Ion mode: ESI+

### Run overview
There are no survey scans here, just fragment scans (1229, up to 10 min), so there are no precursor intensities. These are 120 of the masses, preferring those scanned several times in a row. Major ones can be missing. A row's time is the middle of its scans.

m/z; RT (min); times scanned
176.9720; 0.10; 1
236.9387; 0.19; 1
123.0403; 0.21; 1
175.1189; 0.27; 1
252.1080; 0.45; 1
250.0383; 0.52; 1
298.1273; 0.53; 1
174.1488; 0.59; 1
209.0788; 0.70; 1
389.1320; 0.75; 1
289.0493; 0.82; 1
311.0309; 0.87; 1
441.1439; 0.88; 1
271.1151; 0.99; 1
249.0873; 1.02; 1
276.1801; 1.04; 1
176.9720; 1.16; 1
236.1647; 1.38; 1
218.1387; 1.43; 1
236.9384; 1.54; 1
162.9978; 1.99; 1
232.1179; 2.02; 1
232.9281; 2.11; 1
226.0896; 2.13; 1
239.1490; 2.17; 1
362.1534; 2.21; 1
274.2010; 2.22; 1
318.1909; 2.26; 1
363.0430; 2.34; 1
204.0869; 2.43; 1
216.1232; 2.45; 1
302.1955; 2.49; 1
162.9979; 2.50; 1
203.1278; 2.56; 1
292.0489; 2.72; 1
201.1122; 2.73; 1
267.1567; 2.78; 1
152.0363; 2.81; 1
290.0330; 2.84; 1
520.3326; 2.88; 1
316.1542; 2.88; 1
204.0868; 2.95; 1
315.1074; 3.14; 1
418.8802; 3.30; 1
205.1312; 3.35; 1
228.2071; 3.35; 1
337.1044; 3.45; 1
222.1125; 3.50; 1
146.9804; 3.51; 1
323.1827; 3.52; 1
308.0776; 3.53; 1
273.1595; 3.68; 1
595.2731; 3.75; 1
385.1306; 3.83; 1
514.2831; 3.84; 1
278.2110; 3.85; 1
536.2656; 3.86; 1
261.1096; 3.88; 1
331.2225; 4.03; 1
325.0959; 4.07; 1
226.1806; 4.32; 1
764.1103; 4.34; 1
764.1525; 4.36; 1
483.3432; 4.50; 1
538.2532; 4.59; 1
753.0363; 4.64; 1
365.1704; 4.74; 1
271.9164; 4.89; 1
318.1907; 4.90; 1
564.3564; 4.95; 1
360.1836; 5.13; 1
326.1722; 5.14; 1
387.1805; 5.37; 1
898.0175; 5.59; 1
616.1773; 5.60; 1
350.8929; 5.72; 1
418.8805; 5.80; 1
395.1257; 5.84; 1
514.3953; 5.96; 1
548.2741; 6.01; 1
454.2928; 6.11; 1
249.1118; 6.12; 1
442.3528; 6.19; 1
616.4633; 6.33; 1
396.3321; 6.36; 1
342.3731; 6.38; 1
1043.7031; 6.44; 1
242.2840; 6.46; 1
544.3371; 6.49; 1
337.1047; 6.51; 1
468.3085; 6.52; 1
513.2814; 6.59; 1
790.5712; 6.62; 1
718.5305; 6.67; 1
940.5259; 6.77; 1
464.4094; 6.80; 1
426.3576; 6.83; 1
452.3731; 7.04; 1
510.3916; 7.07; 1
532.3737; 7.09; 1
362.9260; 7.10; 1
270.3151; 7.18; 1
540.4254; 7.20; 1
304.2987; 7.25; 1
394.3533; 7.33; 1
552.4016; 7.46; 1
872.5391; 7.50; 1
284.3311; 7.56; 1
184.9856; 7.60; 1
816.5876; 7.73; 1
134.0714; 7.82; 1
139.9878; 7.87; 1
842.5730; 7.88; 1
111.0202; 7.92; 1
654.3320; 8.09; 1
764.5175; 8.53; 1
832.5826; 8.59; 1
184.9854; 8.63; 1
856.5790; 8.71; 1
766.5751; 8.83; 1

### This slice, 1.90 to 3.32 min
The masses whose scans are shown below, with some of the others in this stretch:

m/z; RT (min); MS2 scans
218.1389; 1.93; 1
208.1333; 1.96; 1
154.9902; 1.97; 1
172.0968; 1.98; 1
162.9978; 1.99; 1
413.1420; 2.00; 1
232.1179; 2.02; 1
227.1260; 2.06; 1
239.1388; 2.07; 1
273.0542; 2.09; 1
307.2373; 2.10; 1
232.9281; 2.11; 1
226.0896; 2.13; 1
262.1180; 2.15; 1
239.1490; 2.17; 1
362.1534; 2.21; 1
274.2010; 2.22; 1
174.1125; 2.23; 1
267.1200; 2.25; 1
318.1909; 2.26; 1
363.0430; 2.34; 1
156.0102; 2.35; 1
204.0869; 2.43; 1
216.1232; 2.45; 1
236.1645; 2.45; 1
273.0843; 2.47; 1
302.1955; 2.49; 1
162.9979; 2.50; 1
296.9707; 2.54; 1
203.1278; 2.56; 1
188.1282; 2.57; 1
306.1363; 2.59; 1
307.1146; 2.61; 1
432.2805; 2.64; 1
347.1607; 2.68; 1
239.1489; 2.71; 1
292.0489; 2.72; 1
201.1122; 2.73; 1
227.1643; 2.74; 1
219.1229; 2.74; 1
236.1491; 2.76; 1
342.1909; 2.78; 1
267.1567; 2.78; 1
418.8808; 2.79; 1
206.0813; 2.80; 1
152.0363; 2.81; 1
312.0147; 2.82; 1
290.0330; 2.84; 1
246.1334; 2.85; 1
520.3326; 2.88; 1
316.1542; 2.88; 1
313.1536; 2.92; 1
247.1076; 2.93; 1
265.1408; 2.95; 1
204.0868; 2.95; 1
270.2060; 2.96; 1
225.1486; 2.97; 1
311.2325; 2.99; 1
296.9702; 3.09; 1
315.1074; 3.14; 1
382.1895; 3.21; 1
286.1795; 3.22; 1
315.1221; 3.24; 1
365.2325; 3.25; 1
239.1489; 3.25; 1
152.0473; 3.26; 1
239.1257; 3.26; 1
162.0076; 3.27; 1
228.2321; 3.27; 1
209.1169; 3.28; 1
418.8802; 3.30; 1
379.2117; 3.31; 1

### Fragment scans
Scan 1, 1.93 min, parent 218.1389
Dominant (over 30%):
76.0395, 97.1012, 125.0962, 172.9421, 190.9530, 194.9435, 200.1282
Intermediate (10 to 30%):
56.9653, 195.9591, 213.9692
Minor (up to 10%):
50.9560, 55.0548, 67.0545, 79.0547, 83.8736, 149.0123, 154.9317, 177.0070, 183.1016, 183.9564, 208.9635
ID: Ion formula C10H20NO4+; adduct and structure open.

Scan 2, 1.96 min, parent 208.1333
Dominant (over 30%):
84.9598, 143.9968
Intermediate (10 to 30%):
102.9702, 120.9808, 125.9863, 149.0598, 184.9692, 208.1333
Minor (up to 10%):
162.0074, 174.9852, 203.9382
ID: Tentative composition C12H18NO2+. Much of the strong signal is not assigned to this ion.

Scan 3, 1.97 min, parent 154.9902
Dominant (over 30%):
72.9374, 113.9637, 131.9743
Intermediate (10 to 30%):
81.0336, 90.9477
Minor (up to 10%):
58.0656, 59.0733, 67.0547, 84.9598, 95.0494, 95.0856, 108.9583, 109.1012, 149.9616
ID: Reads as inorganic or metal-containing ion.

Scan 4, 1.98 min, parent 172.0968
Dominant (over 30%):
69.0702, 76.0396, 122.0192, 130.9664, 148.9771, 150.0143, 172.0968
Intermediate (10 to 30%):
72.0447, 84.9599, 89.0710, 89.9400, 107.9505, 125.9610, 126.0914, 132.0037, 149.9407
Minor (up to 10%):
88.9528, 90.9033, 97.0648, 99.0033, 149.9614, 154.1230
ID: Tentative composition C8H14NO3+. Much of the strong signal is not assigned to this ion.

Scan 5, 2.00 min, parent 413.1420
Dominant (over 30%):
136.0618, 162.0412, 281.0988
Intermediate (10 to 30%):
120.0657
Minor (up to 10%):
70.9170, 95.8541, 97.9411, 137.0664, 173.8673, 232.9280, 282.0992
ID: [M+H]+ of N6-Threonylcarbamoyladenosine (C15H20N6O8); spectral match. CC(O)C(NC(=O)Nc1ncnc2c1ncn2C1OC(CO)C(O)C1O)C(=O)O. Class: Nucleosides, nucleotides, and analogues / Purine nucleosides.
Assigned peaks:
120.0657 = C4H10NO3+
136.0618 = C5H6N5+ protonated adenine
162.0412 = C6H4N5O+
281.0988 = C10H13N6O4+

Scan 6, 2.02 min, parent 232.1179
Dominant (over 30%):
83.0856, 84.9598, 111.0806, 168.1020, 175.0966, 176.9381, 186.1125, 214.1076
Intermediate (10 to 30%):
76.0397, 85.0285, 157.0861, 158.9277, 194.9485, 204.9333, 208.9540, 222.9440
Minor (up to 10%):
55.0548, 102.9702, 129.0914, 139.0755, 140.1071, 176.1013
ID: C10H17NO5, [M+H]+: Suberyl glycine or an isomer (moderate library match). O=C(O)CCCCCCC(O)=NCC(=O)O. Compound class: Organic acids and derivatives / Carboxylic acids and derivatives.
Assigned peaks:
55.0548 = C4H7+
76.0397 = C2H6NO2+
83.0856 = C6H11+
111.0806 = C7H11O+
129.0914 = C7H13O2+
139.0755 = C8H11O2+ loss of C2H7NO3
140.1071 = C8H14NO+ loss of C2H4O4
157.0861 = C8H13O3+ loss of C2H5NO2
168.1020 = C9H14NO2+ loss of CH2O2 + H2O
175.0966 = C8H15O4+ loss of C2H3NO
186.1125 = C9H16NO3+ loss of CH2O2
214.1076 = C10H16NO4+ loss of H2O

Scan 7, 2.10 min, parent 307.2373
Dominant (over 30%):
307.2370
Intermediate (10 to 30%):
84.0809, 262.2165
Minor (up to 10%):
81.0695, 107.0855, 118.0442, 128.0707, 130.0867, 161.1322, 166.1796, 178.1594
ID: Ion C18H31N2O2+, likely [M+H]+ of C18H30N2O2; structure open.
Assigned peaks:
81.0695 = C6H9+
84.0809 = C5H10N+
107.0855 = C8H11+
128.0707 = C6H10NO2+
130.0867 = C6H12NO2+
161.1322 = C12H17+
178.1594 = C12H20N+
262.2165 = C17H28NO+ loss of CH3NO
307.2370 = C18H31N2O2+ precursor

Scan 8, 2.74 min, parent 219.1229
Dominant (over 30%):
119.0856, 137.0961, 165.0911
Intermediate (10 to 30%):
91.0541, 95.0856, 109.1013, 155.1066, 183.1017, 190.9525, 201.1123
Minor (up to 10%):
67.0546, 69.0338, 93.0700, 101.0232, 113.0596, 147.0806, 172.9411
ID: Tentatively 4-hydroxydecanedioic acid, O=C(O)CCCCCC(O)CCC(=O)O or a related isomer (C10H18O5, [M+H]+). Class: Hydroxy acids and derivatives.
Assigned peaks:
67.0546 = C5H7+
91.0541 = C7H7+
93.0700 = C7H9+
95.0856 = C7H11+
101.0232 = C4H5O3+
109.1013 = C8H13+
119.0856 = C9H11+
137.0961 = C9H13O+
147.0806 = C10H11O+
155.1066 = C9H15O2+ loss of CH2O2 + H2O
165.0911 = C10H13O2+ loss of 3 H2O
183.1017 = C10H15O3+ loss of 2 H2O
201.1123 = C10H17O4+ loss of H2O

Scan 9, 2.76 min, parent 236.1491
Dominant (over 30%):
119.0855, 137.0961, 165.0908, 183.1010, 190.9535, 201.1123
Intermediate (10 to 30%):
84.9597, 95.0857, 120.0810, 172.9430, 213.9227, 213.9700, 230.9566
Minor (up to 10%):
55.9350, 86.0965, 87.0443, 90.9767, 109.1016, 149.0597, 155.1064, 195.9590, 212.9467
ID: Elutes with scan 8, and the two masses fit one molecule, C10H18O5, as [M+H]+ there and [M+NH4]+ here. The ion is then C10H22NO5+.
Assigned peaks:
87.0443 = C4H7O2+
95.0857 = C7H11+
109.1016 = C8H13+
119.0855 = C9H11+
137.0961 = C9H13O+
155.1064 = C9H15O2+
165.0908 = C10H13O2+
183.1010 = C10H15O3+ loss of 2 H2O + NH3
201.1123 = C10H17O4+ loss of H2O + NH3

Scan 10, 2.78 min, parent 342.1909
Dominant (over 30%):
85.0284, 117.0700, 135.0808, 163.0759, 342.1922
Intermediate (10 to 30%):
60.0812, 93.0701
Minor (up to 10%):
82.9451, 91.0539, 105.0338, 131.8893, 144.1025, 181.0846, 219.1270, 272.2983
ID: acylcarnitine; CAR 10:3;O2; C17H27NO6; [M+H]+.
Assigned peaks:
60.0812 = C3H10N+
85.0284 = C4H5O2+
91.0539 = C7H7+
93.0701 = C7H9+
105.0338 = C7H5O+
117.0700 = C9H9+
135.0808 = C9H11O+
144.1025 = C7H14NO2+
163.0759 = C10H11O2+
342.1922 = C17H28NO6+ precursor

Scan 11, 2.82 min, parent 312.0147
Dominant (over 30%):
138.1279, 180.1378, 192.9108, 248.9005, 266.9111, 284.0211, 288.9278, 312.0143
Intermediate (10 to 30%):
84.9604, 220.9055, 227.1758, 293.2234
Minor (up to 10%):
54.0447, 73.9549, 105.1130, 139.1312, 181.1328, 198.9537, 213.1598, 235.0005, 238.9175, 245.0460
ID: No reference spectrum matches. No formula scored well. Losses from the precursor: CO to 284.0211. By mass alone: 105.1130 C3H13N4+.

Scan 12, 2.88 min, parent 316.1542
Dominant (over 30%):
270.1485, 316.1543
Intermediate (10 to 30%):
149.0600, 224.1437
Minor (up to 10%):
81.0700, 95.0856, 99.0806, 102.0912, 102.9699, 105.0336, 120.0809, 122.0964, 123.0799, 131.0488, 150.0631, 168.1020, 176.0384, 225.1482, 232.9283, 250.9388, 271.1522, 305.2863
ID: Ion C18H22NO4+, likely [M+H]+ of C18H21NO4; structure open. Class: Carboxylic acids and derivatives.
Ranked candidates for C18H21NO4 [M+H]+:
0.25 CC1(C)CC(=O)C(=CNC(Cc2ccccc2)C(=O)O)C(=O)C1
0.75 not listed
Assigned peaks:
81.0700 = C6H9+
99.0806 = C6H11O+
102.0912 = C5H12NO+
105.0336 = C7H5O+
122.0964 = C8H12N+
149.0600 = C9H9O2+
224.1437 = C16H18N+ loss of C2H4O4
270.1485 = C17H20NO2+ loss of CH2O2
316.1543 = C18H22NO4+ precursor

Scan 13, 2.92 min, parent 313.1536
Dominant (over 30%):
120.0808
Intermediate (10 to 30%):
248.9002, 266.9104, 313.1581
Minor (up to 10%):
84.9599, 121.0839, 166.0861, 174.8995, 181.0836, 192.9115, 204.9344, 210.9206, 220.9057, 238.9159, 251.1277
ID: Phe-Phe, C18H20N2O3, [M+H]+, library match (level 2). SMILES N(C(=O)C(N)Cc1ccccc1)C(Cc1ccccc1)C(=O)O. (Carboxylic acids and derivatives).
Assigned peaks:
120.0808 = C8H10N+ phenylalanine immonium
166.0861 = C9H12NO2+
313.1581 = C18H21N2O3+ precursor

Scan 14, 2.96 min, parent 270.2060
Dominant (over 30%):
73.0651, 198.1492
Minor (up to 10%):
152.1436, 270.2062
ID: Tentative composition C15H28NO3+.
Assigned peaks:
73.0651 = C4H9O+
198.1492 = C11H20NO2+ loss of C4H8O
270.2062 = C15H28NO3+ precursor

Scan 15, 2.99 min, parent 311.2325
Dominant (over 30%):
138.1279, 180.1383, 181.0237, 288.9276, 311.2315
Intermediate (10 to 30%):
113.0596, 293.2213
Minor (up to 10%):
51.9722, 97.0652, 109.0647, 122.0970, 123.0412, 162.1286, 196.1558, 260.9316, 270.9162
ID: Tentative composition C17H31N2O3+.
Assigned peaks:
97.0652 = C6H9O+
109.0647 = C7H9O+
113.0596 = C6H9O2+
122.0970 = C8H12N+
138.1279 = C9H16N+
162.1286 = C11H16N+
180.1383 = C11H18NO+
293.2213 = C17H29N2O2+ loss of H2O
311.2315 = C17H31N2O3+ precursor

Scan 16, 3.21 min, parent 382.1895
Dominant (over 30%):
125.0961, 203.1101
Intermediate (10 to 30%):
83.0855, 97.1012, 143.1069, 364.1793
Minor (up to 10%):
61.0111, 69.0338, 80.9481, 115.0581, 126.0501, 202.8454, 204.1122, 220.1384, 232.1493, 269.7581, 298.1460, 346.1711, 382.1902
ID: Tentative composition C16H32NO7S+.
Assigned peaks:
61.0111 = C2H5S+
69.0338 = C4H5O+
83.0855 = C6H11+
97.1012 = C7H13+
115.0581 = C6H11S+
125.0961 = C8H13O+
143.1069 = C8H15O2+
203.1101 = C10H19O2S+
364.1793 = C16H30NO6S+ loss of H2O
382.1902 = C16H32NO7S+ precursor

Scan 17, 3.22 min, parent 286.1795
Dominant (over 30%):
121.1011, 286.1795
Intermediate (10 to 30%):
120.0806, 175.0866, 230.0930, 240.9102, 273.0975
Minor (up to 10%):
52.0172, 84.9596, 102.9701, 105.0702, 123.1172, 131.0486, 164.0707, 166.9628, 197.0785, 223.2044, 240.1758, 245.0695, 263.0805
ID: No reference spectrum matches. No formula scored well. By mass alone: 123.1172 C9H15+, 121.1011 C9H13+, 120.0806 C8H10N+, 105.0702 C8H9+. Commonly read as 120.0806 (phenylalanine immonium), though other structures fit.

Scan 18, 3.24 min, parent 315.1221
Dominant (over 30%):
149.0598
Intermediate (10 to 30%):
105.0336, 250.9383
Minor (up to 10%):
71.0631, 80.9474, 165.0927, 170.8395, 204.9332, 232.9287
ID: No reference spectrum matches. Tentative formulas, best first: C18H19O5+ 0.68. If right, neutral C18H18O5, [M+H]+. If C18H19O5+: assigned ions: 149.0598 C9H9O2+, 105.0336 C7H5O+.

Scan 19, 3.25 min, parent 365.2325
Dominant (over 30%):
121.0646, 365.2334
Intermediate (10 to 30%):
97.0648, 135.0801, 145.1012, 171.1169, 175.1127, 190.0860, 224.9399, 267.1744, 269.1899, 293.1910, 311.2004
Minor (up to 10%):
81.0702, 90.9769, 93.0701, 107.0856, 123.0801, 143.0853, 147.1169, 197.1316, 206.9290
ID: Ion C21H33O5+, likely [M+H]+ of C21H32O5; structure open. Class: Steroids and steroid derivatives.
Ranked candidates for C21H32O5 [M+H]+:
0.42 20alpha-Dihydrocortisol, CC12CCC(=O)C=C1CCC1C2C(O)CC2(C)C1CCC2(O)C(O)CO
0.58 not listed
Assigned peaks:
81.0702 = C6H9+
93.0701 = C7H9+
97.0648 = C6H9O+
107.0856 = C8H11+
121.0646 = C8H9O+
123.0801 = C8H11O+
135.0801 = C9H11O+
143.0853 = C11H11+
145.1012 = C11H13+
147.1169 = C11H15+
171.1169 = C13H15+
175.1127 = C12H15O+
267.1744 = C19H23O+
269.1899 = C19H25O+
293.1910 = C21H25O+
311.2004 = C21H27O2+ loss of 3 H2O
365.2334 = C21H33O5+ precursor

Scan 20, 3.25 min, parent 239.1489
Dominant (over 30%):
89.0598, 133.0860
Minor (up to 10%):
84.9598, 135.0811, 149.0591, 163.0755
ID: Likely pentaethylene glycol, OCCOCCOCCOCCOCCO or a close isomer (C10H22O6, [M+H]+). Class: Organooxygen compounds.
Ranked candidates for C10H22O6 [M+H]+:
0.42 pentaethylene glycol, OCCOCCOCCOCCOCCO
0.58 not listed
Assigned peaks:
89.0598 = C4H9O2+
133.0860 = C6H13O3+
135.0811 = C9H11O+

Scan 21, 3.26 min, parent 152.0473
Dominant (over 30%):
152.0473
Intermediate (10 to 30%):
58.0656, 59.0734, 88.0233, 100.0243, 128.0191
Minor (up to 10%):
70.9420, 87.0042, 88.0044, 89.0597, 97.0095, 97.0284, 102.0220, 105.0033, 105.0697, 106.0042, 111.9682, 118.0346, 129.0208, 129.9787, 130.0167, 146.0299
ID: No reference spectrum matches. No formula scored well. By mass alone: 97.0284 C5H5O2+, 89.0597 C4H9O2+, 58.0656 C3H8N+. Commonly read as 89.0597 (polyethylene glycol unit), though other structures fit.

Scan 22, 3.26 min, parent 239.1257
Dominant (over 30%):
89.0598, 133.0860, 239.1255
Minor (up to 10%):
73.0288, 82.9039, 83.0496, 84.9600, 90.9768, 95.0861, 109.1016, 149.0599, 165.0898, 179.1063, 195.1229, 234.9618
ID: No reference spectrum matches. No formula scored well. By mass alone: 133.0860 C6H13O3+, 89.0598 C4H9O2+. Commonly read as 133.0860 (polyethylene glycol unit), 89.0598 (polyethylene glycol unit), though other structures fit.

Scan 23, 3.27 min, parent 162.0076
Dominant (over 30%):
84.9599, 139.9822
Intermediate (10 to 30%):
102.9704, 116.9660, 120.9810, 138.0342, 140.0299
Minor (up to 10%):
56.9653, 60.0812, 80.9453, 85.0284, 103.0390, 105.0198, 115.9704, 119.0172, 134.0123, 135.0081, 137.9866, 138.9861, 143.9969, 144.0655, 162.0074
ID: Reads as inorganic or metal-containing ion.

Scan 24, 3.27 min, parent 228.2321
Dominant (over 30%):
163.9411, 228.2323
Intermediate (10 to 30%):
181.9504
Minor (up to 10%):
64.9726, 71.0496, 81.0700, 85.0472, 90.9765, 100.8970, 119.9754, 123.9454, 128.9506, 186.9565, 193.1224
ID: Reads as inorganic or metal-containing ion.

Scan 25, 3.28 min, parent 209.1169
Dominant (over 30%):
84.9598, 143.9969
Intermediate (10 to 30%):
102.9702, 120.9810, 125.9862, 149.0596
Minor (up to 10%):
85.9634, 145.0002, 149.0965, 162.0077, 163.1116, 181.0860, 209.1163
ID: Ion formula C12H17O3+; adduct and structure open. A better scan would help confirm this. Much of the strong signal is not assigned to this ion.

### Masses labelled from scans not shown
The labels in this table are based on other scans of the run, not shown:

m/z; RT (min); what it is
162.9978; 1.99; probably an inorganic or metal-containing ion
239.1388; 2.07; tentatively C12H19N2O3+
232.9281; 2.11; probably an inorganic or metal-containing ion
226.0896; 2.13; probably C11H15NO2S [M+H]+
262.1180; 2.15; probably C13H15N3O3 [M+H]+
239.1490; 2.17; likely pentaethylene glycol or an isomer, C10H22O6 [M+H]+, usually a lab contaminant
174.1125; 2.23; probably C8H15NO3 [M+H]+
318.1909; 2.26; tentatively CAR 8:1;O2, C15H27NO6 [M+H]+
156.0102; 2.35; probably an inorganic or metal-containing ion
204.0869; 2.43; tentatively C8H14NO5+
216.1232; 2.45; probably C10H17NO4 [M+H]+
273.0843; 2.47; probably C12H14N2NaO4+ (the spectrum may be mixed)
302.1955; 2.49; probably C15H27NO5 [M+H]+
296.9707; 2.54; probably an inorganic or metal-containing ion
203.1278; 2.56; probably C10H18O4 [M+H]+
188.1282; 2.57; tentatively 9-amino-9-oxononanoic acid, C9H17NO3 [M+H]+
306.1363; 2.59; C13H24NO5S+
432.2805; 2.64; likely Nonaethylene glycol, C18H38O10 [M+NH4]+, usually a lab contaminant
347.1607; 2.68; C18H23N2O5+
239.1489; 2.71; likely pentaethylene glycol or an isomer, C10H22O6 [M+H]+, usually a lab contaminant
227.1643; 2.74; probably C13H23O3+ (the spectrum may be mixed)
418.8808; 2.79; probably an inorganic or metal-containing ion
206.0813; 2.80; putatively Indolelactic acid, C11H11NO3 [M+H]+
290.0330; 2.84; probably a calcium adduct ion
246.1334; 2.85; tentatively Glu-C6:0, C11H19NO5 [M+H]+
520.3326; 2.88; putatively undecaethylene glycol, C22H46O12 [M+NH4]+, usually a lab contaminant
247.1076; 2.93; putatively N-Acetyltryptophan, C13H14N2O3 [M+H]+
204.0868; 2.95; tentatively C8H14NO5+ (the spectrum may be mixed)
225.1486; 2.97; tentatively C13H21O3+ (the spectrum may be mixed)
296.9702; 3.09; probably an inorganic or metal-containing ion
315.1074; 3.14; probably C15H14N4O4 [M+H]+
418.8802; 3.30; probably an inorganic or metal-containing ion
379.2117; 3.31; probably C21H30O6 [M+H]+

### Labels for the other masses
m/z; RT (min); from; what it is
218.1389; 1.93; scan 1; probably C10H20NO4+
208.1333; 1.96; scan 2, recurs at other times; tentatively C12H18NO2+ (the spectrum may be mixed) (perhaps background, or a peak's tail)
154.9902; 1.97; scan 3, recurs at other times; probably an inorganic or metal-containing ion (perhaps background, or a peak's tail)
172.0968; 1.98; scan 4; tentatively C8H14NO3+ (the spectrum may be mixed)
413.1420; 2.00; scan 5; putatively N6-Threonylcarbamoyladenosine, C15H20N6O8 [M+H]+
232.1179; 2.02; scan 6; tentatively Suberyl glycine or an isomer, C10H17NO5 [M+H]+
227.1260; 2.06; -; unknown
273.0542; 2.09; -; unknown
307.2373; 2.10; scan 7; probably C18H30N2O2 [M+H]+
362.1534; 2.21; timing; probably [M+2Na-H]+ of the molecule that gives 318.1909 (tentatively CAR 8:1;O2)
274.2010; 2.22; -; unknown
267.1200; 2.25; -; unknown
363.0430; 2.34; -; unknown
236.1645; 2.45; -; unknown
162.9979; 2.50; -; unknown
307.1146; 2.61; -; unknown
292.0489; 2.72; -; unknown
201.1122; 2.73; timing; probably [M+H-H2O]+ of the molecule that gives 219.1229 (tentatively 4-hydroxydecanedioic acid or an isomer)
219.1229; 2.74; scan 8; tentatively 4-hydroxydecanedioic acid or an isomer, C10H18O5 [M+H]+
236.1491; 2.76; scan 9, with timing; probably [M+NH4]+ of the molecule that gives 219.1229 (tentatively 4-hydroxydecanedioic acid or an isomer)
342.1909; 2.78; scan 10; CAR 10:3;O2, C17H27NO6 [M+H]+
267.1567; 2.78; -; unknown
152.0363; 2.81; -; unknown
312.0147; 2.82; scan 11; unknown
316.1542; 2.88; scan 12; probably C18H21NO4 [M+H]+
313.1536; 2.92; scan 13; putatively Phe-Phe, C18H20N2O3 [M+H]+
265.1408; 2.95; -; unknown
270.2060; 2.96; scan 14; tentatively C15H28NO3+
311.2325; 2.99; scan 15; tentatively C17H31N2O3+
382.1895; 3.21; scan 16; tentatively C16H32NO7S+
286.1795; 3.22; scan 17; unknown
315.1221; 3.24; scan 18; unknown
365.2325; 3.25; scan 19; probably C21H32O5 [M+H]+
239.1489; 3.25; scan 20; likely pentaethylene glycol or an isomer, C10H22O6 [M+H]+, usually a lab contaminant
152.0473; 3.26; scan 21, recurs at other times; unknown (perhaps background, or a peak's tail)
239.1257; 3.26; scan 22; unknown
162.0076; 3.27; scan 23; probably an inorganic or metal-containing ion
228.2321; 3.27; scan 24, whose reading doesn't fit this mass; unknown
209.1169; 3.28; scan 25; probably C12H17O3+ (the spectrum may be mixed)

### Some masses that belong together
- At 2.26 min, 2 masses probably come from one molecule, tentatively CAR 8:1;O2 (C15H27NO6): 318.1909 [M+H]+ and 362.1534 [M+2Na-H]+.
- At 2.74 min, 3 masses probably come from one molecule, tentatively 4-hydroxydecanedioic acid or an isomer (C10H18O5): 219.1229 [M+H]+, 236.1491 [M+NH4]+ and 201.1122 [M+H-H2O]+.